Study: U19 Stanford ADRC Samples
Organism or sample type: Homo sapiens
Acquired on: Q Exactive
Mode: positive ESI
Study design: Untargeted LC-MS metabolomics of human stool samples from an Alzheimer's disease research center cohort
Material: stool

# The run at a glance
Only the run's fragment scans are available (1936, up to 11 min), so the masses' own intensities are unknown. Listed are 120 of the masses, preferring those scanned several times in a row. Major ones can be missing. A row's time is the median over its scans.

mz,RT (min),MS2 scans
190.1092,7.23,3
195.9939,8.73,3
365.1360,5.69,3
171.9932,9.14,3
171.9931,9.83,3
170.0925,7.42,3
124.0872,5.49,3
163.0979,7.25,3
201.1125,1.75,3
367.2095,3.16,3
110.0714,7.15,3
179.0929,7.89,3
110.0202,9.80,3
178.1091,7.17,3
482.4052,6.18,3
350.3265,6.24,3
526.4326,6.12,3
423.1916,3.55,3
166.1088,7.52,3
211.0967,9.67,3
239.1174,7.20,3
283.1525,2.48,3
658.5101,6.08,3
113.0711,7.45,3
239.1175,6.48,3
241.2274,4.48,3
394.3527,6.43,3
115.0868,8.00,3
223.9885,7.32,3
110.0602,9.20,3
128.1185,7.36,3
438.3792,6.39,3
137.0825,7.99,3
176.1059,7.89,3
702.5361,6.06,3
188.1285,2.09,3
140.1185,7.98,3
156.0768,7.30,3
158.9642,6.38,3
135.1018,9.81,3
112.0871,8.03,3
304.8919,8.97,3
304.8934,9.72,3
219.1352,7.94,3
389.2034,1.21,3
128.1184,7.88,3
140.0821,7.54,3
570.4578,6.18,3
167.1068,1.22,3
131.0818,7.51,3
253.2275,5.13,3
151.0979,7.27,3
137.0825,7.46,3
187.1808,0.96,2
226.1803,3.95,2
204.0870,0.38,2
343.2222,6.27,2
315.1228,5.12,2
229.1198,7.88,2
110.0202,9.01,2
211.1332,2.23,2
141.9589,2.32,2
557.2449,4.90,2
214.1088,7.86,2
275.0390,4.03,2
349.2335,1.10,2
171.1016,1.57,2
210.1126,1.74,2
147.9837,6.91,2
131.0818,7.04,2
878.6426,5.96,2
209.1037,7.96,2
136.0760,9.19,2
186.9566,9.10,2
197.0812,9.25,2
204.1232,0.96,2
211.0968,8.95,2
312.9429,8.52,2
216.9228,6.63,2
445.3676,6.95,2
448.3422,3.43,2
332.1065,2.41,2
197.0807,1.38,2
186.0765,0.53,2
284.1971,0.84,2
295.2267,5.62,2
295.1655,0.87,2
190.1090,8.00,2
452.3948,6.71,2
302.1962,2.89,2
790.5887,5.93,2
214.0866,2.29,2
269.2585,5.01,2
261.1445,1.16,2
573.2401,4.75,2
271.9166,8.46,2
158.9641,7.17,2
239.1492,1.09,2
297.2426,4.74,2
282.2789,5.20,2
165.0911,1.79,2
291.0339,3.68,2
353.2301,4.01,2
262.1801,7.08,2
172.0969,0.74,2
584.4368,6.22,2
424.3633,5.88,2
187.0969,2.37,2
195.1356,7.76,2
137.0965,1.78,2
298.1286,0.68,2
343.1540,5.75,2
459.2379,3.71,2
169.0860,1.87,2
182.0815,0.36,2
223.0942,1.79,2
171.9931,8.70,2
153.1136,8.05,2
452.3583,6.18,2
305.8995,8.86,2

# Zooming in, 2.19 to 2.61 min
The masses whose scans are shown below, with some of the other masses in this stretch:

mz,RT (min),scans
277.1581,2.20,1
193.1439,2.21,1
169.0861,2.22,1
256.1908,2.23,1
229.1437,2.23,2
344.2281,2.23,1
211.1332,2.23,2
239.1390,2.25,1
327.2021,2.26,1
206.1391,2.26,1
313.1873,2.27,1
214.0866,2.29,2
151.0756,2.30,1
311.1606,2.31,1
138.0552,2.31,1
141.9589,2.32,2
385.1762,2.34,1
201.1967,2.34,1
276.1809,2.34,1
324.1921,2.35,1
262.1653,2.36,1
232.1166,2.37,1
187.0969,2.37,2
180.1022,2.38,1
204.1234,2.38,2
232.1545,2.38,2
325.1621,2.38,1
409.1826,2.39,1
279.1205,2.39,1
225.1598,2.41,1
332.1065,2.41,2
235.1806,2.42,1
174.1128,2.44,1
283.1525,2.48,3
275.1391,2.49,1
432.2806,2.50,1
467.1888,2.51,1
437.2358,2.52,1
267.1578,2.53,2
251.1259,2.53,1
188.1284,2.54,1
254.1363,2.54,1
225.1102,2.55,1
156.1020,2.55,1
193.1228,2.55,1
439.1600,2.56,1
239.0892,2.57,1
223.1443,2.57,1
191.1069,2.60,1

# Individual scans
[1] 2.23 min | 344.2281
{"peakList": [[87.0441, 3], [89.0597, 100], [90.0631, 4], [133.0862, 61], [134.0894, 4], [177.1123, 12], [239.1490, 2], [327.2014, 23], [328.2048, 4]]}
Best structure, with high confidence: heptaethylene glycol, OCCOCCOCCOCCOCCOCCOCCO (C14H30O8, [M+NH4]+). Likely class: Organooxygen compounds.
Structure candidates for C14H30O8 [M+NH4]+, most likely first: 96% heptaethylene glycol, OCCOCCOCCOCCOCCOCCOCCO | 4% something else
Peaks: m/z 327.2014 C14H31O8+ (loss of NH3) | m/z 177.1123 C8H17O4+ from *CCOCCOCCOCCO | m/z 133.0862 C6H13O3+ from *CCOCCOCCO | m/z 89.0597 C4H9O2+ from *CCOCCO

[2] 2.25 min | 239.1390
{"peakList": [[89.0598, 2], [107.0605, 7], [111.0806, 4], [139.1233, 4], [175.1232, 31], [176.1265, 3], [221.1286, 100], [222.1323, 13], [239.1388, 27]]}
C12H19N2O3+; most likely C12H18N2O3 as [M+H]+. No structure assigned. Likely class: Carboxylic acids and derivatives.
Peaks: m/z 239.1388 C12H19N2O3+ (precursor) | m/z 221.1286 C12H17N2O2+ (loss of H2O) | m/z 175.1232 C11H15N2+ (loss of CH2O2 + H2O) | m/z 139.1233 C8H15N2+ | m/z 107.0605 C6H7N2+

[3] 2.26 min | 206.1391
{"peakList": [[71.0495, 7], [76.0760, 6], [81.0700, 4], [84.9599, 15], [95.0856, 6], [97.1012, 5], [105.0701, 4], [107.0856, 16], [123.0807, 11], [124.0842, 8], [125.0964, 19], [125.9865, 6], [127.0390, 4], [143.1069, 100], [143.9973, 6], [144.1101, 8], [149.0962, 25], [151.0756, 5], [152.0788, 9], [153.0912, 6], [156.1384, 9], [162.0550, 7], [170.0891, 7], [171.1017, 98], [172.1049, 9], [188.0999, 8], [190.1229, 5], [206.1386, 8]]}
C9H20NO4+; most likely C9H16O4 as [M+NH4]+. No structure assigned.
Peaks: m/z 206.1386 C9H20NO4+ (precursor) | m/z 171.1017 C9H15O3+ (loss of H2O + NH3) | m/z 153.0912 C9H13O2+ (loss of 2 H2O + NH3) | m/z 143.1069 C8H15O2+ (loss of CH5NO2) | m/z 125.0964 C8H13O+ | m/z 123.0807 C8H11O+ | m/z 107.0856 C8H11+ | m/z 105.0701 C8H9+ | m/z 97.1012 C7H13+ | m/z 95.0856 C7H11+ | m/z 81.0700 C6H9+ | m/z 71.0495 C4H7O+

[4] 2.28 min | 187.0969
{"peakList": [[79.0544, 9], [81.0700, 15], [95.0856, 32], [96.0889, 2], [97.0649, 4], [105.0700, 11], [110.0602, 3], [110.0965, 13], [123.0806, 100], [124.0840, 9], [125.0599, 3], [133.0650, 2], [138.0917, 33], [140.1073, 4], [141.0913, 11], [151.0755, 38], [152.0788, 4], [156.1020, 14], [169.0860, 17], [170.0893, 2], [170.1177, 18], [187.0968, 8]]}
C9H15O4+; most likely C9H14O4 as [M+H]+. No structure assigned.
Peaks: m/z 187.0968 C9H15O4+ (precursor) | m/z 169.0860 C9H13O3+ (loss of H2O) | m/z 151.0755 C9H11O2+ (loss of 2 H2O) | m/z 141.0913 C8H13O2+ (loss of CH2O2) | m/z 123.0806 C8H11O+ (loss of CH2O2 + H2O) | m/z 105.0700 C8H9+ | m/z 95.0856 C7H11+ (loss of C2H4O4) | m/z 81.0700 C6H9+ | m/z 79.0544 C6H7+

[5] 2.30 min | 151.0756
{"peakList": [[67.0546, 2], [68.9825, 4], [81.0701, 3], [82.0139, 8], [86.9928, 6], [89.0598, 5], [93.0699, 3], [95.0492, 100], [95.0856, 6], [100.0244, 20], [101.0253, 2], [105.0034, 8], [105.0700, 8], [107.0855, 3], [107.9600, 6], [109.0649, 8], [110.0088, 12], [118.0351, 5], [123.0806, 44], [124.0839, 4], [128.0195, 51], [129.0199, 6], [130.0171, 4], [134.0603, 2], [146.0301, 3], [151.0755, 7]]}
The ion is C9H11O2+.
Peaks: m/z 151.0755 C9H11O2+ (precursor) | m/z 123.0806 C8H11O+ (loss of CO) | m/z 109.0649 C7H9O+ (loss of C2H2O) | m/z 105.0700 C8H9+ (loss of CH2O2) | m/z 95.0856 C7H11+ (loss of C2O2) | m/z 95.0492 C6H7O+ (loss of C3H4O)

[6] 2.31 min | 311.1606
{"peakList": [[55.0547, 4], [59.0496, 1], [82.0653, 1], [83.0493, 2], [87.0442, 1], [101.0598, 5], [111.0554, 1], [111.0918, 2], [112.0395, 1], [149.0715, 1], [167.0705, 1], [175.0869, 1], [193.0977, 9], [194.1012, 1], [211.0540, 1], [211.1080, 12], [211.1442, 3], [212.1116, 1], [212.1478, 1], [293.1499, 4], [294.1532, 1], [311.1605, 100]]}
Best ion formula, uncertain: C15H23N2O5+.
Structure candidates for C15H22N2O5 [M+H]+, most likely first: 31% 5-[[3-(4-carboxybutoxy)-2-pyridinyl]amino]pentanoic acid, O=C(O)CCCCNc1ncccc1OCCCCC(=O)O | 3% O=C(O)CCCCN(CCCCC(=O)O)c1ncccc1O (in silico) | 66% something else
Peaks: m/z 311.1605 C15H23N2O5+ (precursor) | m/z 293.1499 C15H21N2O4+ (loss of H2O) | m/z 211.1442 C11H19N2O2+ | m/z 211.1080 C10H15N2O3+ | m/z 193.0977 C10H13N2O2+ | m/z 175.0869 C10H11N2O+ | m/z 167.0705 C9H11O3+ | m/z 149.0715 C8H9N2O+ | m/z 112.0395 C5H6NO2+ | m/z 111.0918 C6H11N2+ | m/z 111.0554 C5H7N2O+ | m/z 101.0598 C5H9O2+ | m/z 87.0442 C4H7O2+ | m/z 83.0493 C5H7O+ | m/z 82.0653 C5H8N+ | m/z 59.0496 C3H7O+ | m/z 55.0547 C4H7+

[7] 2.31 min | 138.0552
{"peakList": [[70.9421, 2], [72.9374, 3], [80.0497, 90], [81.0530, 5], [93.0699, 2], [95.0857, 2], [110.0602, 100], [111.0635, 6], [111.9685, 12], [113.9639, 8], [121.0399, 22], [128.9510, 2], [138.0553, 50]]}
The ion is C7H8NO2+.
Peaks: m/z 138.0553 C7H8NO2+ (precursor) | m/z 110.0602 C6H8NO+ (loss of CO) | m/z 80.0497 C5H6N+ (loss of C2H2O2)

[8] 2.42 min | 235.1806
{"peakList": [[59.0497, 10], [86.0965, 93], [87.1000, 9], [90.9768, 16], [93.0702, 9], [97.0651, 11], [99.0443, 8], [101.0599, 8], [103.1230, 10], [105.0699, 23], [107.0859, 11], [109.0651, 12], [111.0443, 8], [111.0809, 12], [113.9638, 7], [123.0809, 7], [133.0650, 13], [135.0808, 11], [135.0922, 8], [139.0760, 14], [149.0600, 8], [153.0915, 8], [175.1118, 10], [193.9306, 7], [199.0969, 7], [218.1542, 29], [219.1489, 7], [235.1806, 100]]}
Best ion formula, uncertain: C14H23N2O+.
Peaks: m/z 235.1806 C14H23N2O+ (precursor) | m/z 219.1489 C13H19N2O+ (loss of CH4) | m/z 218.1542 C14H20NO+ (loss of NH3) | m/z 175.1118 C12H15O+ (loss of C2H8N2) | m/z 135.0922 C8H11N2+ | m/z 135.0808 C9H11O+ | m/z 133.0650 C9H9O+ | m/z 123.0809 C8H11O+ | m/z 111.0809 C7H11O+ | m/z 109.0651 C7H9O+ | m/z 107.0859 C8H11+ | m/z 105.0699 C8H9+ | m/z 103.1230 C5H15N2+ | m/z 97.0651 C6H9O+ | m/z 93.0702 C7H9+ | m/z 86.0965 C5H12N+ | m/z 59.0497 C3H7O+

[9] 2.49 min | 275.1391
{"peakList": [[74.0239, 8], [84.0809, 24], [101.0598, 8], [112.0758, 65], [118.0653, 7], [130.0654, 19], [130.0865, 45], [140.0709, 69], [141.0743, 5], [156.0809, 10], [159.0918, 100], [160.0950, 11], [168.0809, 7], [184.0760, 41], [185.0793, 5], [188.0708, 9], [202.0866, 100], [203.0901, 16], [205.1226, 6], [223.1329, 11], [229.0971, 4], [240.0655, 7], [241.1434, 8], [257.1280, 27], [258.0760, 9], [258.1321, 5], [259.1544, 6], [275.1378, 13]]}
Formula C15H18N2O3 ([M+H]+), rings plus double bonds: 8. No structure assigned.
Peaks: m/z 275.1378 C15H19N2O3+ (precursor) | m/z 257.1280 C15H17N2O2+ (loss of H2O) | m/z 229.0971 C13H13N2O2+ (loss of C2H6O) | m/z 205.1226 C13H17O2+ (loss of C2H2N2O) | m/z 202.0866 C12H12NO2+ (loss of C3H7NO) | m/z 188.0708 C11H10NO2+ (loss of C4H9NO) | m/z 184.0760 C12H10NO+ (loss of C3H9NO2) | m/z 168.0809 C12H10N+ | m/z 159.0918 C10H11N2+ | m/z 156.0809 C11H10N+ | m/z 140.0709 C7H10NO2+ | m/z 130.0865 C6H12NO2+ | m/z 130.0654 C9H8N+ | m/z 118.0653 C8H8N+ | m/z 112.0758 C6H10NO+ | m/z 101.0598 C5H9O2+ | m/z 84.0809 C5H10N+ | m/z 74.0239 C2H4NO2+

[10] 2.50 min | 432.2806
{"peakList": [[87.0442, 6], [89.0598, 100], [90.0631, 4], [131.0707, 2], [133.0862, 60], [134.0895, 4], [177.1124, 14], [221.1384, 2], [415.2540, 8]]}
Likely Nonaethylene glycol, OCCOCCOCCOCCOCCOCCOCCOCCOCCO (C18H38O10, [M+NH4]+). Likely class: Organooxygen compounds.
Structure candidates for C18H38O10 [M+NH4]+, most likely first: 88% Nonaethylene glycol, OCCOCCOCCOCCOCCOCCOCCOCCOCCO | 12% something else
Peaks: m/z 415.2540 C18H39O10+ (loss of NH3) | m/z 177.1124 C8H17O4+ from *CCOCCOCCOCCO | m/z 133.0862 C6H13O3+ from *CCOCCOCCO | m/z 89.0598 C4H9O2+ from *CCOCCO | m/z 87.0442 C4H7O2+

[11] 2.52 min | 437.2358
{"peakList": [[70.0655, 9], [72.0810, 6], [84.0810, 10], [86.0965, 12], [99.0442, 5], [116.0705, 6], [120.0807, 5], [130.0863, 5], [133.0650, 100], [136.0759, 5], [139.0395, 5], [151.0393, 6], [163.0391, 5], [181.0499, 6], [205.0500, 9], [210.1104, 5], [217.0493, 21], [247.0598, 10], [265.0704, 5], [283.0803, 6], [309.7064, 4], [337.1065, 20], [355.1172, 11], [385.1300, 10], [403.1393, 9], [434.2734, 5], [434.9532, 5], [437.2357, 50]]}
Comes out with scan 10, and the two masses fit one molecule, C18H38O10, as [M+NH4]+ there and [M+Na]+ here. From this scan alone: Fragments with one fitting formula: 120.0807 C8H10N+, 116.0705 C5H10NO2+, 86.0965 C5H12N+, 84.0810 C5H10N+, 72.0810 C4H10N+, 70.0655 C4H8N+.

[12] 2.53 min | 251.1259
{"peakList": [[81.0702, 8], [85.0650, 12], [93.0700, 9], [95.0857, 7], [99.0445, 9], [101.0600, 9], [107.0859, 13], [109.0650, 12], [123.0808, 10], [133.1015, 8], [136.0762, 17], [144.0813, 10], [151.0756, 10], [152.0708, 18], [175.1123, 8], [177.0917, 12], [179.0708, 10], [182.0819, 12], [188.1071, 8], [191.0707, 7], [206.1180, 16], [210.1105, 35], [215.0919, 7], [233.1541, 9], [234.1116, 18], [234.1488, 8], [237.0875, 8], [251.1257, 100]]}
Fragments with one fitting formula: 144.0813 C10H10N+, 123.0808 C8H11O+, 109.0650 C7H9O+, 107.0859 C8H11+, 101.0600 C5H9O2+, 99.0445 C5H7O2+, 95.0857 C7H11+, 93.0700 C7H9+, 85.0650 C5H9O+, 81.0702 C6H9+.

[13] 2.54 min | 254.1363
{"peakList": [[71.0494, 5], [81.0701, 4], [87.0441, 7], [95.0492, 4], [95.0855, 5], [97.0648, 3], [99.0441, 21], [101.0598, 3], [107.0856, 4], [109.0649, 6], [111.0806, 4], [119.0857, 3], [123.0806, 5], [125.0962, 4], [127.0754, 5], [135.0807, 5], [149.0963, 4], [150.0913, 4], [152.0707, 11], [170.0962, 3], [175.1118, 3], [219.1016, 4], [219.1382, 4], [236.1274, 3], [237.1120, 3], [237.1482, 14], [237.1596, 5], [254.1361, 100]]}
The ion is C11H21NNaO4+. Another ion of the same compound would help confirm this.
Peaks: m/z 254.1361 C11H21NNaO4+ (precursor) | m/z 152.0707 C8H10NO2+ | m/z 150.0913 C9H12NO+ | m/z 149.0963 C10H13O+ | m/z 135.0807 C9H11O+ | m/z 127.0754 C7H11O2+ | m/z 125.0962 C8H13O+ | m/z 123.0806 C8H11O+ | m/z 119.0857 C9H11+ | m/z 111.0806 C7H11O+ | m/z 109.0649 C7H9O+ | m/z 107.0856 C8H11+ | m/z 101.0598 C5H9O2+ | m/z 99.0441 C5H7O2+ | m/z 97.0648 C6H9O+ | m/z 95.0855 C7H11+ | m/z 95.0492 C6H7O+ | m/z 87.0441 C4H7O2+ | m/z 81.0701 C6H9+ | m/z 71.0494 C4H7O+

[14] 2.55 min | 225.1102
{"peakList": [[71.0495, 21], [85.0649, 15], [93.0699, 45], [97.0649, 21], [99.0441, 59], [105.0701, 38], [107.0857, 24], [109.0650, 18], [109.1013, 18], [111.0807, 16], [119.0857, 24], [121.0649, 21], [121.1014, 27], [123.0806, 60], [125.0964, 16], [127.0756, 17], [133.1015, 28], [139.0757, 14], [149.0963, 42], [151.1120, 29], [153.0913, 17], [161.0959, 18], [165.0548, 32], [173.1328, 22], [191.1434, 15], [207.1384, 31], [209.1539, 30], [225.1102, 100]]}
Best ion formula, uncertain: C10H18NaO4+. The call may need more than this one scan.
Peaks: m/z 225.1102 C10H18NaO4+ (precursor) | m/z 153.0913 C9H13O2+ | m/z 151.1120 C10H15O+ | m/z 149.0963 C10H13O+ | m/z 139.0757 C8H11O2+ | m/z 133.1015 C10H13+ | m/z 127.0756 C7H11O2+ (loss of C3H7NaO2) | m/z 125.0964 C8H13O+ | m/z 123.0806 C8H11O+ | m/z 121.1014 C9H13+ | m/z 121.0649 C8H9O+ | m/z 119.0857 C9H11+ | m/z 111.0807 C7H11O+ | m/z 109.1013 C8H13+ | m/z 109.0650 C7H9O+ | m/z 107.0857 C8H11+ | m/z 105.0701 C8H9+ | m/z 99.0441 C5H7O2+ | m/z 97.0649 C6H9O+ | m/z 93.0699 C7H9+ | m/z 85.0649 C5H9O+ | m/z 71.0495 C4H7O+

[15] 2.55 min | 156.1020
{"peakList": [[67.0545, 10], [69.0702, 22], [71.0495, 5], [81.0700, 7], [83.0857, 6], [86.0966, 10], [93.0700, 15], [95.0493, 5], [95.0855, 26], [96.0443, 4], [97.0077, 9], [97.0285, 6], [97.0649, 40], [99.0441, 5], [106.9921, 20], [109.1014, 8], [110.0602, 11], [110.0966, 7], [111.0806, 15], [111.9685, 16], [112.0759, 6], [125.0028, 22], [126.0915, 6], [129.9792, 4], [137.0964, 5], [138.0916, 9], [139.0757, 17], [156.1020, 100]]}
C8H14NO2+; most likely C8H13NO2 as [M+H]+. No structure assigned.
Peaks: m/z 156.1020 C8H14NO2+ (precursor) | m/z 139.0757 C8H11O2+ (loss of NH3) | m/z 138.0916 C8H12NO+ (loss of H2O) | m/z 126.0915 C7H12NO+ (loss of CH2O) | m/z 112.0759 C6H10NO+ (loss of C2H4O) | m/z 111.0806 C7H11O+ (loss of CH3NO) | m/z 110.0966 C7H12N+ (loss of CH2O2) | m/z 110.0602 C6H8NO+ (loss of C2H6O) | m/z 99.0441 C5H7O2+ (loss of C3H7N) | m/z 97.0649 C6H9O+ (loss of C2H5NO) | m/z 97.0285 C5H5O2+ (loss of C3H9N) | m/z 96.0443 C5H6NO+ (loss of C3H8O) | m/z 95.0855 C7H11+ (loss of CH3NO2) | m/z 95.0493 C6H7O+ (loss of C2H7NO) | m/z 93.0700 C7H9+ (loss of CH5NO2) | m/z 86.0966 C5H12N+ (loss of C3H2O2) | m/z 83.0857 C6H11+ (loss of C2H3NO2) | m/z 81.0700 C6H9+ (loss of C2H5NO2) | m/z 71.0495 C4H7O+ (loss of C4H7NO) | m/z 69.0702 C5H9+ (loss of C3H5NO2) | m/z 67.0545 C5H7+ (loss of C3H7NO2)

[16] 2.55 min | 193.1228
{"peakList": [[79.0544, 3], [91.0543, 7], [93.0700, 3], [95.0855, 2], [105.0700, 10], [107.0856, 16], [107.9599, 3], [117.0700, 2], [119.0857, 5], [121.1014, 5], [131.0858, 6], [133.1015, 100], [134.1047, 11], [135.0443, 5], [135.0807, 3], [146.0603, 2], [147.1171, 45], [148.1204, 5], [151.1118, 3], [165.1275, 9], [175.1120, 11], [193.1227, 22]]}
Likely Jasmonic acid, CCC=CCC1C(=O)CCC1CC(=O)O (C12H18O3, [M+H-H2O]+).
Structure candidates for C12H18O3 [M+H-H2O]+, most likely first: 75% Jasmonic acid, CCC=CCC1C(=O)CCC1CC(=O)O | 25% something else
Peaks: m/z 193.1227 C12H17O2+ (precursor) | m/z 175.1120 C12H15O+ (loss of H2O) | m/z 165.1275 C11H17O+ (loss of CO) | m/z 147.1171 C11H15+ (loss of CH2O2) | m/z 135.0443 C8H7O2+ (loss of C4H10) | m/z 133.1015 C10H13+ (loss of C2H4O2) | m/z 131.0858 C10H11+ (loss of C2H6O2) | m/z 121.1014 C9H13+ (loss of C3H4O2) | m/z 119.0857 C9H11+ (loss of C3H6O2) | m/z 107.0856 C8H11+ (loss of C4H6O2) | m/z 105.0700 C8H9+ (loss of C4H8O2) | m/z 91.0543 C7H7+

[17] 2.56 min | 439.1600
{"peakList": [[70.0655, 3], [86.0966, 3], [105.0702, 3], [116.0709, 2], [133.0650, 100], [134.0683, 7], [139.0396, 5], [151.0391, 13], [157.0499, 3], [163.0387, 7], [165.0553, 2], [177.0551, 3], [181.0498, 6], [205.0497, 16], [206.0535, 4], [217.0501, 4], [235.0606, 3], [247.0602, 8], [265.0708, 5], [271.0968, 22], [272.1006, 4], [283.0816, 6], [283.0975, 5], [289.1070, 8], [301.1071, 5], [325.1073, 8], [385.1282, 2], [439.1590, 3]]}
C21H27O10+; most likely C21H26O10 as [M+H]+. No structure assigned.
Structure candidates for C21H26O10 [M+H]+, most likely first: 15% OCC1OC(c2c(O)cc(O)c(CC(O)Cc3cccc(O)c3)c2O)C(O)C(O)C1O (in silico) | 85% something else
Peaks: m/z 439.1590 C21H27O10+ (precursor) | m/z 325.1073 C19H17O5+ | m/z 301.1071 C17H17O5+ | m/z 289.1070 C16H17O5+ | m/z 283.0816 C13H15O7+ | m/z 271.0968 C16H15O4+ | m/z 265.0708 C13H13O6+ | m/z 247.0602 C13H11O5+ | m/z 217.0501 C12H9O4+ | m/z 205.0497 C11H9O4+ | m/z 181.0498 C9H9O4+ | m/z 163.0387 C9H7O3+ | m/z 151.0391 C8H7O3+ | m/z 139.0396 C7H7O3+ | m/z 133.0650 C9H9O+

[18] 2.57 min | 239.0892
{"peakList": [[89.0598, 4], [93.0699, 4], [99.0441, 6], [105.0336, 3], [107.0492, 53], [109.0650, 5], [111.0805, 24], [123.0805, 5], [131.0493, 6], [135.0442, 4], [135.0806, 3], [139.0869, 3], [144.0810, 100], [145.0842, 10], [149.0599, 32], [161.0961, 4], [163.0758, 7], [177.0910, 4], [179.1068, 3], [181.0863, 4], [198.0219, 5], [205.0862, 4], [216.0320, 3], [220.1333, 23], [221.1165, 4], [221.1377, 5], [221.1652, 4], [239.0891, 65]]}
Best ion formula, uncertain: C10H16NaO5+. Another ion of the same compound would help confirm this.

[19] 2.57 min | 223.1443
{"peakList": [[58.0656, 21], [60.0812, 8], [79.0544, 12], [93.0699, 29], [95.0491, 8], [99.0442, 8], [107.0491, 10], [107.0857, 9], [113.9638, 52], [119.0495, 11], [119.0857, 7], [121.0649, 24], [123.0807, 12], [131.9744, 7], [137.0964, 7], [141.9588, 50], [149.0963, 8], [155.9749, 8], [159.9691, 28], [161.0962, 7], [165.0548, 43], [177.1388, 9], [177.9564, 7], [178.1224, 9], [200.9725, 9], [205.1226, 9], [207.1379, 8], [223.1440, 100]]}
Best ion formula, uncertain: C12H19N2O2+. The call may need more than this one scan.
Peaks: m/z 223.1440 C12H19N2O2+ (precursor) | m/z 178.1224 C11H16NO+ (loss of CH3NO) | m/z 177.1388 C11H17N2+ (loss of CH2O2) | m/z 161.0962 C11H13O+ (loss of CH6N2O) | m/z 149.0963 C10H13O+ (loss of C2H6N2O) | m/z 137.0964 C9H13O+ (loss of C3H6N2O) | m/z 123.0807 C8H11O+ | m/z 121.0649 C8H9O+ | m/z 119.0857 C9H11+ | m/z 119.0495 C8H7O+ | m/z 107.0857 C8H11+ | m/z 107.0491 C7H7O+ | m/z 99.0442 C5H7O2+ | m/z 95.0491 C6H7O+ | m/z 93.0699 C7H9+ | m/z 79.0544 C6H7+ | m/z 60.0812 C3H10N+ | m/z 58.0656 C3H8N+

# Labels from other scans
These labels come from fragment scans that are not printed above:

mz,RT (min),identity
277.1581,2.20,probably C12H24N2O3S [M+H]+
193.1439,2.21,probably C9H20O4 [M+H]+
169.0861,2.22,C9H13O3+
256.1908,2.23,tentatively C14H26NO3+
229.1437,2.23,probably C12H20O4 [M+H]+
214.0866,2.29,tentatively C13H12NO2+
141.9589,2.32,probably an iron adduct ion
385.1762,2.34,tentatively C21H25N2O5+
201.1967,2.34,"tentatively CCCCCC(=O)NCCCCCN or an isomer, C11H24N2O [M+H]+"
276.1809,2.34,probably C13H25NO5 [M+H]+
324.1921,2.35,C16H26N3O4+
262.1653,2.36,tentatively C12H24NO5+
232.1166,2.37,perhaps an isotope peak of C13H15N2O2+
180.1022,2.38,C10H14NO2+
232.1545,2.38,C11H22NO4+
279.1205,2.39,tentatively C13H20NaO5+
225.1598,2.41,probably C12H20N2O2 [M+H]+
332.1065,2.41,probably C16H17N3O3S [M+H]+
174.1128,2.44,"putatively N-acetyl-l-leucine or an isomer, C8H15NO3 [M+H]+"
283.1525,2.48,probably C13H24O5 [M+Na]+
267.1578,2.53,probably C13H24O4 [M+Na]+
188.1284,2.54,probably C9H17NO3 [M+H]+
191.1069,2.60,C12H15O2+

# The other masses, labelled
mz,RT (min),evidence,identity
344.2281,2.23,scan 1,"heptaethylene glycol, C14H30O8 [M+NH4]+, usually a lab contaminant"
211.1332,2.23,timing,probably [M+H-H2O]+ of the molecule that gives 229.1437 (C12H20O4)
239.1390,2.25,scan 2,probably C12H18N2O3 [M+H]+
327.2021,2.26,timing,"probably [M+H]+ of the molecule that gives 344.2281 (heptaethylene glycol), usually a lab contaminant"
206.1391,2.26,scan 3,probably C9H16O4 [M+NH4]+
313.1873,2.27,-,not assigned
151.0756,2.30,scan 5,C9H11O2+
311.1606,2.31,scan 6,tentatively C15H23N2O5+
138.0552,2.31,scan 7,C7H8NO2+
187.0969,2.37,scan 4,probably C9H14O4 [M+H]+
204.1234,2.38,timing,probably [M+NH4]+ of the molecule that gives 187.0969 (C9H14O4)
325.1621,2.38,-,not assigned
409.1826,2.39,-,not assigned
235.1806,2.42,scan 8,tentatively C14H23N2O+
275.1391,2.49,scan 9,probably C15H18N2O3 [M+H]+
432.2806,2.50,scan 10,"likely Nonaethylene glycol, C18H38O10 [M+NH4]+, usually a lab contaminant"
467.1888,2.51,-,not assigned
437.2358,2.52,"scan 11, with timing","probably [M+Na]+ of the molecule that gives 432.2806 (likely Nonaethylene glycol), usually a lab contaminant"
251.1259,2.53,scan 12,not assigned
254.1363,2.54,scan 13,probably C11H21NNaO4+
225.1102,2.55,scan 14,tentatively C10H18NaO4+
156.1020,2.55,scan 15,probably C8H13NO2 [M+H]+
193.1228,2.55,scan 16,"likely Jasmonic acid, C12H18O3 [M+H-H2O]+"
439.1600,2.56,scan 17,probably C21H26O10 [M+H]+
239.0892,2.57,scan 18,tentatively C10H16NaO5+
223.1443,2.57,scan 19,tentatively C12H19N2O2+

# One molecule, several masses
- At 2.23 min, 2 masses probably come from one molecule, C12H20O4: 229.1437 [M+H]+ and 211.1332 [M+H-H2O]+.
- At 2.23 min, 2 masses probably come from one molecule, heptaethylene glycol (C14H30O8), usually a lab contaminant: 344.2281 [M+NH4]+ and 327.2021 [M+H]+.
- At 2.37 min, 2 masses probably come from one molecule, C9H14O4: 187.0969 [M+H]+ and 204.1234 [M+NH4]+.
- At 2.50 min, 2 masses probably come from one molecule, likely Nonaethylene glycol (C18H38O10), usually a lab contaminant: 432.2806 [M+NH4]+ and 437.2358 [M+Na]+.